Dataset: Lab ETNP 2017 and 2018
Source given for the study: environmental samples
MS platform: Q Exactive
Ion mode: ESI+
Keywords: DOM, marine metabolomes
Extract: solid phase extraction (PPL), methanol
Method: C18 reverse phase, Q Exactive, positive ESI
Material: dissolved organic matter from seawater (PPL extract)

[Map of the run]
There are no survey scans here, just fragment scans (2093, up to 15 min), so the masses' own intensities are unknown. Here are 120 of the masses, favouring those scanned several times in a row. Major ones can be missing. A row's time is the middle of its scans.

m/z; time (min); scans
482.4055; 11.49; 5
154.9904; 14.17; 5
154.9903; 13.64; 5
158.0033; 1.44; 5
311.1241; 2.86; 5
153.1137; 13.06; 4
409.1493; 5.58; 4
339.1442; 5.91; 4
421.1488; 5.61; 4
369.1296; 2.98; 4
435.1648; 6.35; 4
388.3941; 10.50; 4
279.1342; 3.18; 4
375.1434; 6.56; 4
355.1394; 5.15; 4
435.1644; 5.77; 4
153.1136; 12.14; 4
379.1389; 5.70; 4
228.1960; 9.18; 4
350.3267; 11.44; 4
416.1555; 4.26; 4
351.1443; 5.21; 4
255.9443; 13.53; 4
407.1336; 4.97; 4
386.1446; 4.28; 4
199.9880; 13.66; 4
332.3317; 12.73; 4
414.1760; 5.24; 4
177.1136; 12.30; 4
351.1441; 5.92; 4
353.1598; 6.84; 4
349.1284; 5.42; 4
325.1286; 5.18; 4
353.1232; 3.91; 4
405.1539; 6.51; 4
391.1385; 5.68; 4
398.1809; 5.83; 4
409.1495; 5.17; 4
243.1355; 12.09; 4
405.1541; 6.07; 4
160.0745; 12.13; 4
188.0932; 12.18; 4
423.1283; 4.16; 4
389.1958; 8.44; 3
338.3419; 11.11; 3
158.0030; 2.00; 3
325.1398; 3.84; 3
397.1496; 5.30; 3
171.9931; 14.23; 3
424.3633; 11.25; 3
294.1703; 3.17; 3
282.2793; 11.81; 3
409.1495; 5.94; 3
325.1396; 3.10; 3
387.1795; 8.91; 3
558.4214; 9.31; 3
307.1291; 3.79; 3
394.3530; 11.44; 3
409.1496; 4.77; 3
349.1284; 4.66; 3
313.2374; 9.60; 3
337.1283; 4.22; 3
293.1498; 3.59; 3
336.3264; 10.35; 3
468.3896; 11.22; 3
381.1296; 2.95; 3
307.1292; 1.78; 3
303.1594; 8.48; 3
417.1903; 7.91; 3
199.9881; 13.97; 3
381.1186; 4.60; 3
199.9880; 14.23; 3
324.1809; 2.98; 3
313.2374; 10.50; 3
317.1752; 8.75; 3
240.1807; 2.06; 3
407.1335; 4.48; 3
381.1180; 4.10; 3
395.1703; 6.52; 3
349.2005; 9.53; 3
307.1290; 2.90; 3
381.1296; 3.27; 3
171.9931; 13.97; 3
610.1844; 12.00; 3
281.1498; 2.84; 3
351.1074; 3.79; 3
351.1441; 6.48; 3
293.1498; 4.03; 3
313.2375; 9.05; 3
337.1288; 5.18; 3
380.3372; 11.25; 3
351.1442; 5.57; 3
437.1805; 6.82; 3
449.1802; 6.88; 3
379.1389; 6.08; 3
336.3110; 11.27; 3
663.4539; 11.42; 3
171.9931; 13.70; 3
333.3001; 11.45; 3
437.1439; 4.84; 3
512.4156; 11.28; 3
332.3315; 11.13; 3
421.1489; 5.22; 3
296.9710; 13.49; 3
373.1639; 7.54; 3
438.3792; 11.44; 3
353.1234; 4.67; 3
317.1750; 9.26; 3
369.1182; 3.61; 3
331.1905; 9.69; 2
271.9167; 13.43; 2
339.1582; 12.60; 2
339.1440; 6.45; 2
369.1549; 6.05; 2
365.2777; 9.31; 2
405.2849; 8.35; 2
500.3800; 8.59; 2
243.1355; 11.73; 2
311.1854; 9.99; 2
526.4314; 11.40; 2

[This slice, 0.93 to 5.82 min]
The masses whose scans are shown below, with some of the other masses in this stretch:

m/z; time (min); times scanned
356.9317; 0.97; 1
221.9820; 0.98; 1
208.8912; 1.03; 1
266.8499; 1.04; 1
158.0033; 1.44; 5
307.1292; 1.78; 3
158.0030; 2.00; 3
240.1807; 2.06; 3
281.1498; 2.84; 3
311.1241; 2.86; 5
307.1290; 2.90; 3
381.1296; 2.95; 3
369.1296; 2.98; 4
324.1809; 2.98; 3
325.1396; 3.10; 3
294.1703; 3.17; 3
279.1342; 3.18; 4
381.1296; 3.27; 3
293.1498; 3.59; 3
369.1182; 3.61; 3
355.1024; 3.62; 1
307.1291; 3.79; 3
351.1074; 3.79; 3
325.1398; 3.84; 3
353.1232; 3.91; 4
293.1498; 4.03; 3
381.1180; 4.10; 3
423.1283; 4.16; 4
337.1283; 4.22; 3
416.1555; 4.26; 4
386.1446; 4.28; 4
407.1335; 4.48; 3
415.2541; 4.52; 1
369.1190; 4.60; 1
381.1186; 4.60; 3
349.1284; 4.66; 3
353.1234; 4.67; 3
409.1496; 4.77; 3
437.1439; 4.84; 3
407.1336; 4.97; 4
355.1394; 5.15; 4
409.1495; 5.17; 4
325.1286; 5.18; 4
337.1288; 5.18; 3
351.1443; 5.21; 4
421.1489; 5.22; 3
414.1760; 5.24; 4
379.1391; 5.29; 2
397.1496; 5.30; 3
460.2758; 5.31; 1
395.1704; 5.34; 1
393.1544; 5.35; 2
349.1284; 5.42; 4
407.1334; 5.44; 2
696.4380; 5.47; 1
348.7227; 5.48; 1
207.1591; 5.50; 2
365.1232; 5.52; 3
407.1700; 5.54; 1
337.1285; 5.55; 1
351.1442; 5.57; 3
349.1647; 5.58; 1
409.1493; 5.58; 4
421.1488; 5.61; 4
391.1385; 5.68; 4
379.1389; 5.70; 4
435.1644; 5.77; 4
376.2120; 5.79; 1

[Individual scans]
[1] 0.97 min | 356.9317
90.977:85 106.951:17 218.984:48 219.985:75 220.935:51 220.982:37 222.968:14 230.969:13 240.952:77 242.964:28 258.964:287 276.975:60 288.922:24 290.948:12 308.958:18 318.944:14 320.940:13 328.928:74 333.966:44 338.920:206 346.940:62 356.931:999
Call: Reads as inorganic or metal-containing ion. Estimated probability 0.65.

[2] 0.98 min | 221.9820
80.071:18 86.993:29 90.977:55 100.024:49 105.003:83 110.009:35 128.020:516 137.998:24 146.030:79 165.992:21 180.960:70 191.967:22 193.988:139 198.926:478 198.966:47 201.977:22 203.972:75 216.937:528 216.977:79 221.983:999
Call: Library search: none. No formula scored well. Mass differences fit H2O to 203.972, CO to 193.988.

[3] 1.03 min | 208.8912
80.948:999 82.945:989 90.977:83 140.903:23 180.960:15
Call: Reads as inorganic or metal-containing ion. Estimated probability 0.80.

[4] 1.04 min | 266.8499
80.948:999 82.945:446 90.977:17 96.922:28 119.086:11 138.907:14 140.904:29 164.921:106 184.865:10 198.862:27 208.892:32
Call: Reads as inorganic or metal-containing ion. Estimated probability 0.80.

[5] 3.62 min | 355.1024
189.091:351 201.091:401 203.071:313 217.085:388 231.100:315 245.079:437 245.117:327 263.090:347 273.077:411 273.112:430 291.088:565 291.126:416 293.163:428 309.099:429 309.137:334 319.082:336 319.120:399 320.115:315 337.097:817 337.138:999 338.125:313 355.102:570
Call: Reads as calcium adduct ion (CaC14H23N2O4S+). Estimated probability 0.54.

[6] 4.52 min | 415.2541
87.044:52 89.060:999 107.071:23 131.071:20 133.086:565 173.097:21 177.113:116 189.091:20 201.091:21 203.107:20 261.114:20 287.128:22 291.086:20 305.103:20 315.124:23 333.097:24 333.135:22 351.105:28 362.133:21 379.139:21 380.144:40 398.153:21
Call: Likely Nonaethylene glycol, OCCOCCOCCOCCOCCOCCOCCOCCOCCO (C18H38O10, [M+H]+). Estimated probability 0.89. Class: Organooxygen compounds.
Ranked candidates for C18H38O10 [M+H]+:
Nonaethylene glycol, OCCOCCOCCOCCOCCOCCOCCOCCOCCO: 0.89
other: 0.11
Fragment ions:
177.113 C8H17O4+ (piece *CCOCCOCCOCCO)
133.086 C6H13O3+ (piece *CCOCCOCCO)
89.060 C4H9O2+ (piece *CCOCCO)
87.044 C4H7O2+

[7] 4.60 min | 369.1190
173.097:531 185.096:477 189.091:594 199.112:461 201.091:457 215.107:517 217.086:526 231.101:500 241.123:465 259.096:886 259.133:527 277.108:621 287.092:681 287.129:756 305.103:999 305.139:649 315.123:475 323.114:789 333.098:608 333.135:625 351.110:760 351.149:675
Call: Tentative composition C17H21O9+. Estimated probability 0.68.
Fragment ions:
333.098 C17H17O7+ (2 H2O lost)
305.103 C16H17O6+ (CH2O2 + H2O lost)
287.092 C16H15O5+
277.108 C15H17O5+ (C2H4O4 lost)
259.096 C15H15O4+
231.101 C14H15O3+
217.086 C13H13O3+
215.107 C14H15O2+
201.091 C13H13O2+
199.112 C14H15O+
189.091 C12H13O2+
185.096 C13H13O+
173.097 C12H13O+

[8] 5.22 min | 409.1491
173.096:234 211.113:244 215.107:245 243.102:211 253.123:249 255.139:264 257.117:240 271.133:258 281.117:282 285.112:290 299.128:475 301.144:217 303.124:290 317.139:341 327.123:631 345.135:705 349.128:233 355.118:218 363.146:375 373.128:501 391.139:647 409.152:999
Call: [M+H]+ of C20H24O9; a weak lead is Eurycomanone, C=C1C(O)C2(O)OCC34C(CC5C(C)=CC(=O)C(O)C5(C)C23)OC(=O)C(O)C14O or something close to it. Estimated probability 0.57.
Ranked candidates for C20H24O9 [M+H]+:
Eurycomanone, C=C1C(O)C2(O)OCC34C(CC5C(C)=CC(=O)C(O)C5(C)C23)OC(=O)C(O)C14O: 0.19
CC1C(=O)OC2C(O)C34C5CC(C(C)(C)C)C36CC(=O)OC6OC4(C(=O)O5)C12O: 0.09
CC1=CC(=O)C(O)C2(C)C1CC1OC(=O)C(O)C3(O)C(C)C4(O)C(=O)OCC13C42: 0.07
other: 0.65
Fragment ions:
409.152 C20H25O9+ (precursor)
391.139 C20H23O8+ (H2O lost)
373.128 C20H21O7+ (2 H2O lost)
355.118 C20H19O6+ (3 H2O lost)
349.128 C18H21O7+ (C2H4O2 lost)
345.135 C19H21O6+ (CH2O2 + H2O lost)
327.123 C19H19O5+
317.139 C18H21O5+ (C2H4O4 lost)
303.124 C17H19O5+
301.144 C18H21O4+
299.128 C18H19O4+
285.112 C17H17O4+
281.117 C18H17O3+
271.133 C17H19O3+
257.117 C16H17O3+
255.139 C17H19O2+
253.123 C17H17O2+
243.102 C15H15O3+
215.107 C14H15O2+
211.113 C15H15O+
173.096 C12H13O+

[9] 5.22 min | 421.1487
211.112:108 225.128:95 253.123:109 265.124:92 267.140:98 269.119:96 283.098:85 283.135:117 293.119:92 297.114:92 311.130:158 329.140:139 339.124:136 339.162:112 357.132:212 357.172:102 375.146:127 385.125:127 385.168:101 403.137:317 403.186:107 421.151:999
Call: Composition C21H25O9+; not identified further.

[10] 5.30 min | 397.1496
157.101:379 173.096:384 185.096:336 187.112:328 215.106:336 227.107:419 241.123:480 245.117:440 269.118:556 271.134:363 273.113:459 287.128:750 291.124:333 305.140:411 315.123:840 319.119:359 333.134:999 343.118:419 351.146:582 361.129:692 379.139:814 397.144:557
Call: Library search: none. Ranked ion formulas (unconfirmed): C20H21N4O5+ 0.13; C20H29O4S2+ 0.09. Mass differences fit H2O to 379.139, 2 H2O to 361.129, 3 H2O to 343.118, CH2O2 + H2O to 333.134. By mass alone: 157.101 C12H13+.

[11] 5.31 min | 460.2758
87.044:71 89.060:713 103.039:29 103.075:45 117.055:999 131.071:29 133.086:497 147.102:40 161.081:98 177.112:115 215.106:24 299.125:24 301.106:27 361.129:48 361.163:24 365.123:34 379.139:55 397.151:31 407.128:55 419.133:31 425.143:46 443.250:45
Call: Likely COC(=O)COCCOCCOCCOCCOCCOCCOCCOCCO (C19H38O11, [M+NH4]+). Estimated probability 0.71. Class: Carboxylic acids and derivatives.
Ranked candidates for C19H38O11 [M+NH4]+:
COC(=O)COCCOCCOCCOCCOCCOCCOCCOCCO: 0.71
O=C(O)CCOCCOCCOCCOCCOCCOCCOCCOCCO: 0.05
other: 0.24
Fragment ions:
443.250 C19H39O11+ (NH3 lost)
177.112 C8H17O4+ (piece *CCOCCOCCOCCO)
161.081 C7H13O4+
147.102 C7H15O3+
133.086 C6H13O3+ (piece *CCOCCOCCO)
117.055 C5H9O3+
103.075 C5H11O2+
89.060 C4H9O2+ (piece *CCOCCO)
87.044 C4H7O2+

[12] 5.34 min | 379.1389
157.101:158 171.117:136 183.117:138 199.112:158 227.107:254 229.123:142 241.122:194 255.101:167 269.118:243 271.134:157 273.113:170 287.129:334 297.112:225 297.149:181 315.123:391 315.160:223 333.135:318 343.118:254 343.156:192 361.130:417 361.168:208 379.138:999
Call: Composition C19H23O8+; not identified further. Estimated probability 0.98.
Fragment ions:
379.138 C19H23O8+ (precursor)
343.118 C19H19O6+ (2 H2O lost)
333.135 C18H21O6+ (CH2O2 lost)
315.123 C18H19O5+ (CH2O2 + H2O lost)
297.112 C18H17O4+
287.129 C17H19O4+ (C2H4O4 lost)
273.113 C16H17O4+
271.134 C17H19O3+
269.118 C17H17O3+
255.101 C16H15O3+
241.122 C16H17O2+
229.123 C15H17O2+
227.107 C15H15O2+
199.112 C14H15O+
183.117 C14H15+
171.117 C13H15+
157.101 C12H13+

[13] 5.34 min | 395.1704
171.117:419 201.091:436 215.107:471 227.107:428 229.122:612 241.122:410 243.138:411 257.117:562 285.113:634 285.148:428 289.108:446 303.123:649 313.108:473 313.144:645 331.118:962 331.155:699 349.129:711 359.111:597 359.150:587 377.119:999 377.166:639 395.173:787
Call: C20H27O8+; most likely C20H26O8 as [M+H]+. No structure assigned. Estimated probability 0.96.
Fragment ions:
395.173 C20H27O8+ (precursor)
359.150 C20H23O6+ (2 H2O lost)
349.129 C18H21O7+ (C2H6O lost)
331.155 C19H23O5+ (CH2O2 + H2O lost)
331.118 C18H19O6+
313.144 C19H21O4+
313.108 C18H17O5+
303.123 C17H19O5+ (C3H8O3 lost)
289.108 C16H17O5+
285.148 C18H21O3+
285.113 C17H17O4+
257.117 C16H17O3+
243.138 C16H19O2+
241.122 C16H17O2+
229.122 C15H17O2+
227.107 C15H15O2+
215.107 C14H15O2+
201.091 C13H13O2+
171.117 C13H15+

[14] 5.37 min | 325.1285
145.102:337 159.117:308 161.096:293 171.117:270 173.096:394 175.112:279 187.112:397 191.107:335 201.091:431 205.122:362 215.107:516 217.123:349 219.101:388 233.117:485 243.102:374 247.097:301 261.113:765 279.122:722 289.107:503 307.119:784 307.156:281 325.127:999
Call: C16H21O7+; most likely C16H20O7 as [M+H]+. No structure assigned. Estimated probability 0.85.
Fragment ions:
325.127 C16H21O7+ (precursor)
307.119 C16H19O6+ (H2O lost)
289.107 C16H17O5+ (2 H2O lost)
279.122 C15H19O5+ (CH2O2 lost)
261.113 C15H17O4+ (CH2O2 + H2O lost)
247.097 C14H15O4+ (C2H6O3 lost)
243.102 C15H15O3+
233.117 C14H17O3+ (C2H4O4 lost)
219.101 C13H15O3+
217.123 C14H17O2+
215.107 C14H15O2+
205.122 C13H17O2+
201.091 C13H13O2+
191.107 C12H15O2+
187.112 C13H15O+
175.112 C12H15O+
173.096 C12H13O+
171.117 C13H15+
161.096 C11H13O+
159.117 C12H15+
145.102 C11H13+

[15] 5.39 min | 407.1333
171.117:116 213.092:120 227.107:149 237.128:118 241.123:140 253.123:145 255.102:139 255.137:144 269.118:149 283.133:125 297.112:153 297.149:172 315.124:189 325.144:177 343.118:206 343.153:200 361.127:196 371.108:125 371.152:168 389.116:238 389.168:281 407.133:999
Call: Composition C20H23O9+; not identified further. Possibly formed in the source. Estimated probability 0.92.
Fragment ions:
407.133 C20H23O9+ (precursor)
343.118 C19H19O6+ (CH2O2 + H2O lost)
315.124 C18H19O5+ (C2H4O4 lost)
297.112 C18H17O4+
283.133 C18H19O3+
269.118 C17H17O3+
255.137 C17H19O2+
255.102 C16H15O3+
253.123 C17H17O2+
241.123 C16H17O2+
237.128 C17H17O+
227.107 C15H15O2+
213.092 C14H13O2+
171.117 C13H15+

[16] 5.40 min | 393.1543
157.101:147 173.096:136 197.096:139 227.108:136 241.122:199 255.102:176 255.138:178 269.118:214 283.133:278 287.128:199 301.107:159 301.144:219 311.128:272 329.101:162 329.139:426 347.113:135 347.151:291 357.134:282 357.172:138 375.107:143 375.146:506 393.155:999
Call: C20H25O8+; most likely C20H24O8 as [M+H]+. No structure assigned. Estimated probability 0.91.
Fragment ions:
393.155 C20H25O8+ (precursor)
357.134 C20H21O6+ (2 H2O lost)
347.113 C18H19O7+ (C2H6O lost)
329.139 C19H21O5+ (CH2O2 + H2O lost)
311.128 C19H19O4+
301.144 C18H21O4+ (C2H4O4 lost)
301.107 C17H17O5+ (C3H8O3 lost)
287.128 C17H19O4+
283.133 C18H19O3+
269.118 C17H17O3+
255.138 C17H19O2+
255.102 C16H15O3+
241.122 C16H17O2+
197.096 C14H13O+
173.096 C12H13O+
157.101 C12H13+

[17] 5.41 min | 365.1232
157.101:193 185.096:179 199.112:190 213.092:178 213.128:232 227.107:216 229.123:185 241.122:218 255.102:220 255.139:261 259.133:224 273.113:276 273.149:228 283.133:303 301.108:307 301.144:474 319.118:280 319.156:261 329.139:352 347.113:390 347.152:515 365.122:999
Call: Tentative composition C18H21O8+. A better scan would help confirm this. Estimated probability 0.83.
Fragment ions:
365.122 C18H21O8+ (precursor)
347.113 C18H19O7+ (H2O lost)
319.118 C17H19O6+ (CH2O2 lost)
301.108 C17H17O5+ (CH2O2 + H2O lost)
273.113 C16H17O4+ (C2H4O4 lost)
259.133 C16H19O3+
255.102 C16H15O3+
241.122 C16H17O2+
229.123 C15H17O2+
227.107 C15H15O2+
213.128 C15H17O+
213.092 C14H13O2+
199.112 C14H15O+
185.096 C13H13O+
157.101 C12H13+

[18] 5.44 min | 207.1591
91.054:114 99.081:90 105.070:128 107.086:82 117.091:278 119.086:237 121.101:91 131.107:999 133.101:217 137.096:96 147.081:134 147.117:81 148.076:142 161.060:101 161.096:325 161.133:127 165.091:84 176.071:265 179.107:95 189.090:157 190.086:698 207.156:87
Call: C10H23O4+; most likely C10H22O4 as [M+H]+. No structure assigned.

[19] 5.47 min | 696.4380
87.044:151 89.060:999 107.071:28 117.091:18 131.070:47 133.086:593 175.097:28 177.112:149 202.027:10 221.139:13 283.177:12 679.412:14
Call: Likely HO-PEG15-OH, OCCOCCOCCOCCOCCOCCOCCOCCOCCOCCOCCOCCOCCOCCOCCO (C30H62O16, [M+NH4]+). Estimated probability 0.89. Class: Organooxygen compounds.
Ranked candidates for C30H62O16 [M+NH4]+:
HO-PEG15-OH, OCCOCCOCCOCCOCCOCCOCCOCCOCCOCCOCCOCCOCCOCCOCCO: 0.89
other: 0.11
Fragment ions:
177.112 C8H17O4+ (piece *CCOCCOCCOCCO)
133.086 C6H13O3+ (piece *CCOCCOCCO)
131.070 C6H11O3+
89.060 C4H9O2+ (piece *CCOCCO)
87.044 C4H7O2+

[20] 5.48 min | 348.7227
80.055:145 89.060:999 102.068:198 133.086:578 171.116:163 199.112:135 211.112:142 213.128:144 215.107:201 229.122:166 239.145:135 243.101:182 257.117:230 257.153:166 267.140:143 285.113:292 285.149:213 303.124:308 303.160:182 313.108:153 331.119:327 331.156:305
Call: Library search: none. No formula scored well. By mass alone: 133.086 C6H13O3+, 89.060 C4H9O2+.

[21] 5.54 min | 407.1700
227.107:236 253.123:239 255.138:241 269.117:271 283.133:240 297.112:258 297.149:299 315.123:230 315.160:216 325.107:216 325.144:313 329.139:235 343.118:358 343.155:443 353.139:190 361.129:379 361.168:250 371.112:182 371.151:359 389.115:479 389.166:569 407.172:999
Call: C21H27O8+; most likely C21H26O8 as [M+H]+. No structure assigned. Estimated probability 0.75.
Fragment ions:
407.172 C21H27O8+ (precursor)
361.129 C19H21O7+ (C2H6O lost)
353.139 C21H21O5+ (3 H2O lost)
343.155 C20H23O5+ (CH2O2 + H2O lost)
343.118 C19H19O6+
329.139 C19H21O5+ (C2H6O3 lost)
325.144 C20H21O4+
325.107 C19H17O5+
315.160 C19H23O4+ (C2H4O4 lost)
315.123 C18H19O5+ (C3H8O3 lost)
297.149 C19H21O3+
297.112 C18H17O4+
283.133 C18H19O3+
269.117 C17H17O3+
255.138 C17H19O2+
253.123 C17H17O2+
227.107 C15H15O2+

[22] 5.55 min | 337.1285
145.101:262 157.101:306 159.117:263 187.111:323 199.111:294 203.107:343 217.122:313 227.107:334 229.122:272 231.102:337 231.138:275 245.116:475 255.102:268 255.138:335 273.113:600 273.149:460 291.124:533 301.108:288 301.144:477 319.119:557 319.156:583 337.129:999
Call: Tentative composition C17H21O7+. Estimated probability 0.67.
Fragment ions:
337.129 C17H21O7+ (precursor)
319.119 C17H19O6+ (H2O lost)
301.108 C17H17O5+ (2 H2O lost)
291.124 C16H19O5+ (CH2O2 lost)
273.113 C16H17O4+ (CH2O2 + H2O lost)
255.102 C16H15O3+
231.138 C15H19O2+
231.102 C14H15O3+
229.122 C15H17O2+
227.107 C15H15O2+
217.122 C14H17O2+
203.107 C13H15O2+
199.111 C14H15O+
187.111 C13H15O+
159.117 C12H15+
157.101 C12H13+
145.101 C11H13+

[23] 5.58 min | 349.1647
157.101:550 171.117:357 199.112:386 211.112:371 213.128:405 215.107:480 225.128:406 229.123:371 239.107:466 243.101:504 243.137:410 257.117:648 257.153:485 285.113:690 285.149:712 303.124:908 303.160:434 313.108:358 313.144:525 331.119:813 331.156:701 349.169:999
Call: C19H25O6+; most likely C19H24O6 as [M+H]+. No structure assigned. Estimated probability 0.89.
Fragment ions:
349.169 C19H25O6+ (precursor)
313.144 C19H21O4+ (2 H2O lost)
303.124 C17H19O5+ (C2H6O lost)
285.149 C18H21O3+ (CH2O2 + H2O lost)
285.113 C17H17O4+
257.153 C17H21O2+ (C2H4O4 lost)
257.117 C16H17O3+ (C3H8O3 lost)
243.137 C16H19O2+
243.101 C15H15O3+
239.107 C16H15O2+
229.123 C15H17O2+
225.128 C16H17O+
215.107 C14H15O2+
213.128 C15H17O+
211.112 C15H15O+
199.112 C14H15O+
171.117 C13H15+
157.101 C12H13+

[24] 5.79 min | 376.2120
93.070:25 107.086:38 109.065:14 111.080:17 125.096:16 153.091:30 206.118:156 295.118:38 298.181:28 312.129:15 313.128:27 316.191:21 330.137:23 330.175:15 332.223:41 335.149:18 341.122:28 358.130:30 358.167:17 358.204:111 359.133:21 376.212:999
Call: C21H30NO5+; most likely C21H29NO5 as [M+H]+. No structure assigned. Estimated probability 0.72.
Fragment ions:
376.212 C21H30NO5+ (precursor)
332.223 C20H30NO3+ (CO2 lost)
316.191 C19H26NO3+ (C2H4O2 lost)
298.181 C19H24NO2+ (C2H6O3 lost)
206.118 C12H16NO2+
153.091 C9H13O2+
125.096 C8H13O+
111.080 C7H11O+
109.065 C7H9O+
107.086 C8H11+
93.070 C7H9+

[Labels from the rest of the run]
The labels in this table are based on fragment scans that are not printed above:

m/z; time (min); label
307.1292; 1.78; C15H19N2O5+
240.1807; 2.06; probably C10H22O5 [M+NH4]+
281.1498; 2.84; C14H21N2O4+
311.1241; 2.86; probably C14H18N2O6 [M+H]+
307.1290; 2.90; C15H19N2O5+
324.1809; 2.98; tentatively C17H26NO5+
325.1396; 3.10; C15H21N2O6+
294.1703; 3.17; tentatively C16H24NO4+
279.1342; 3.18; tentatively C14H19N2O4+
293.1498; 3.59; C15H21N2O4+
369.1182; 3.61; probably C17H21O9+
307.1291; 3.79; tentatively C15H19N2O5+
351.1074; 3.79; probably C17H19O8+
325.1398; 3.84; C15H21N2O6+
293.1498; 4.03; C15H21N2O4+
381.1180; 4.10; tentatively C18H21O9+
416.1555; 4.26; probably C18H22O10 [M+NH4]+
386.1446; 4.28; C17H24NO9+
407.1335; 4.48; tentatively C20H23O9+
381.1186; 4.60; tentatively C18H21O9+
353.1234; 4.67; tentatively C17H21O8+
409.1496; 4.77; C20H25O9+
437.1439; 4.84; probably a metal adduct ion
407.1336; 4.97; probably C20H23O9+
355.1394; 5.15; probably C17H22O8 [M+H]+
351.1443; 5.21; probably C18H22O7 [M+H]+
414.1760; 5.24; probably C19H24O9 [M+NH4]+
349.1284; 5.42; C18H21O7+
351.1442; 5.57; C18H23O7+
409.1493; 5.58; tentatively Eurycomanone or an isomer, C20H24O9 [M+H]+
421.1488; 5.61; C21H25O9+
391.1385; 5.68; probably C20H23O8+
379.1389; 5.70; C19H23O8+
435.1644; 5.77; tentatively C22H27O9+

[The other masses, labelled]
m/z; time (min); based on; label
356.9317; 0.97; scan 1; probably an inorganic or metal-containing ion
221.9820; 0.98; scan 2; no label
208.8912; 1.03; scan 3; probably an inorganic or metal-containing ion
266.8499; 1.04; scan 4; probably an inorganic or metal-containing ion
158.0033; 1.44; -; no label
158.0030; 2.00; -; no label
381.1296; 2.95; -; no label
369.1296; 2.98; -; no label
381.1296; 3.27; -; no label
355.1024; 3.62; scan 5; probably a calcium adduct ion
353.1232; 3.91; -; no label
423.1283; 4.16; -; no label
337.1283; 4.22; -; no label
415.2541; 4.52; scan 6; likely Nonaethylene glycol, C18H38O10 [M+H]+, usually a lab contaminant
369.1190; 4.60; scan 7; tentatively C17H21O9+
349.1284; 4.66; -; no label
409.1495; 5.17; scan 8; tentatively Eurycomanone or an isomer, C20H24O9 [M+H]+
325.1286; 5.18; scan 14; probably C16H20O7 [M+H]+
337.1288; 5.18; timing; probably [M+H-H2O]+ of the molecule that gives 355.1394 (C17H22O8)
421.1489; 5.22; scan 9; probably C21H25O9+
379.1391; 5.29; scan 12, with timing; probably [M+H-H2O]+ of the molecule that gives 414.1760 (C19H24O9)
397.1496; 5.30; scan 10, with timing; probably [M+H]+ of the molecule that gives 414.1760 (C19H24O9)
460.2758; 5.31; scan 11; likely COC(=O)COCCOCCOCCOCCOCCOCCOCCOCCO, C19H38O11 [M+NH4]+, usually a lab contaminant
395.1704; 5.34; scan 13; probably C20H26O8 [M+H]+
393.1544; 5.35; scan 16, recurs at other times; probably C20H24O8 [M+H]+ (perhaps background, or a peak's tail)
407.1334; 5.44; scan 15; probably C20H23O9+
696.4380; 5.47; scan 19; likely HO-PEG15-OH, C30H62O16 [M+NH4]+, usually a lab contaminant
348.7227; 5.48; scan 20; no label
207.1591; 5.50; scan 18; probably C10H22O4 [M+H]+
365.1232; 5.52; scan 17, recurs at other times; tentatively C18H21O8+ (perhaps background, or a peak's tail)
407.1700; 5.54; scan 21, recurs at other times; probably C21H26O8 [M+H]+ (perhaps background, or a peak's tail)
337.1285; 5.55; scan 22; tentatively C17H21O7+
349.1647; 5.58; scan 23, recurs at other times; probably C19H24O6 [M+H]+ (perhaps background, or a peak's tail)
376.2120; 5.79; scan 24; probably C21H29NO5 [M+H]+

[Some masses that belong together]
- At 5.15 min, 2 masses probably come from one molecule, C17H22O8: 355.1394 [M+H]+ and 337.1288 [M+H-H2O]+.
- At 5.24 min, 3 masses probably come from one molecule, C19H24O9: 414.1760 [M+NH4]+, 397.1496 [M+H]+ and 379.1391 [M+H-H2O]+.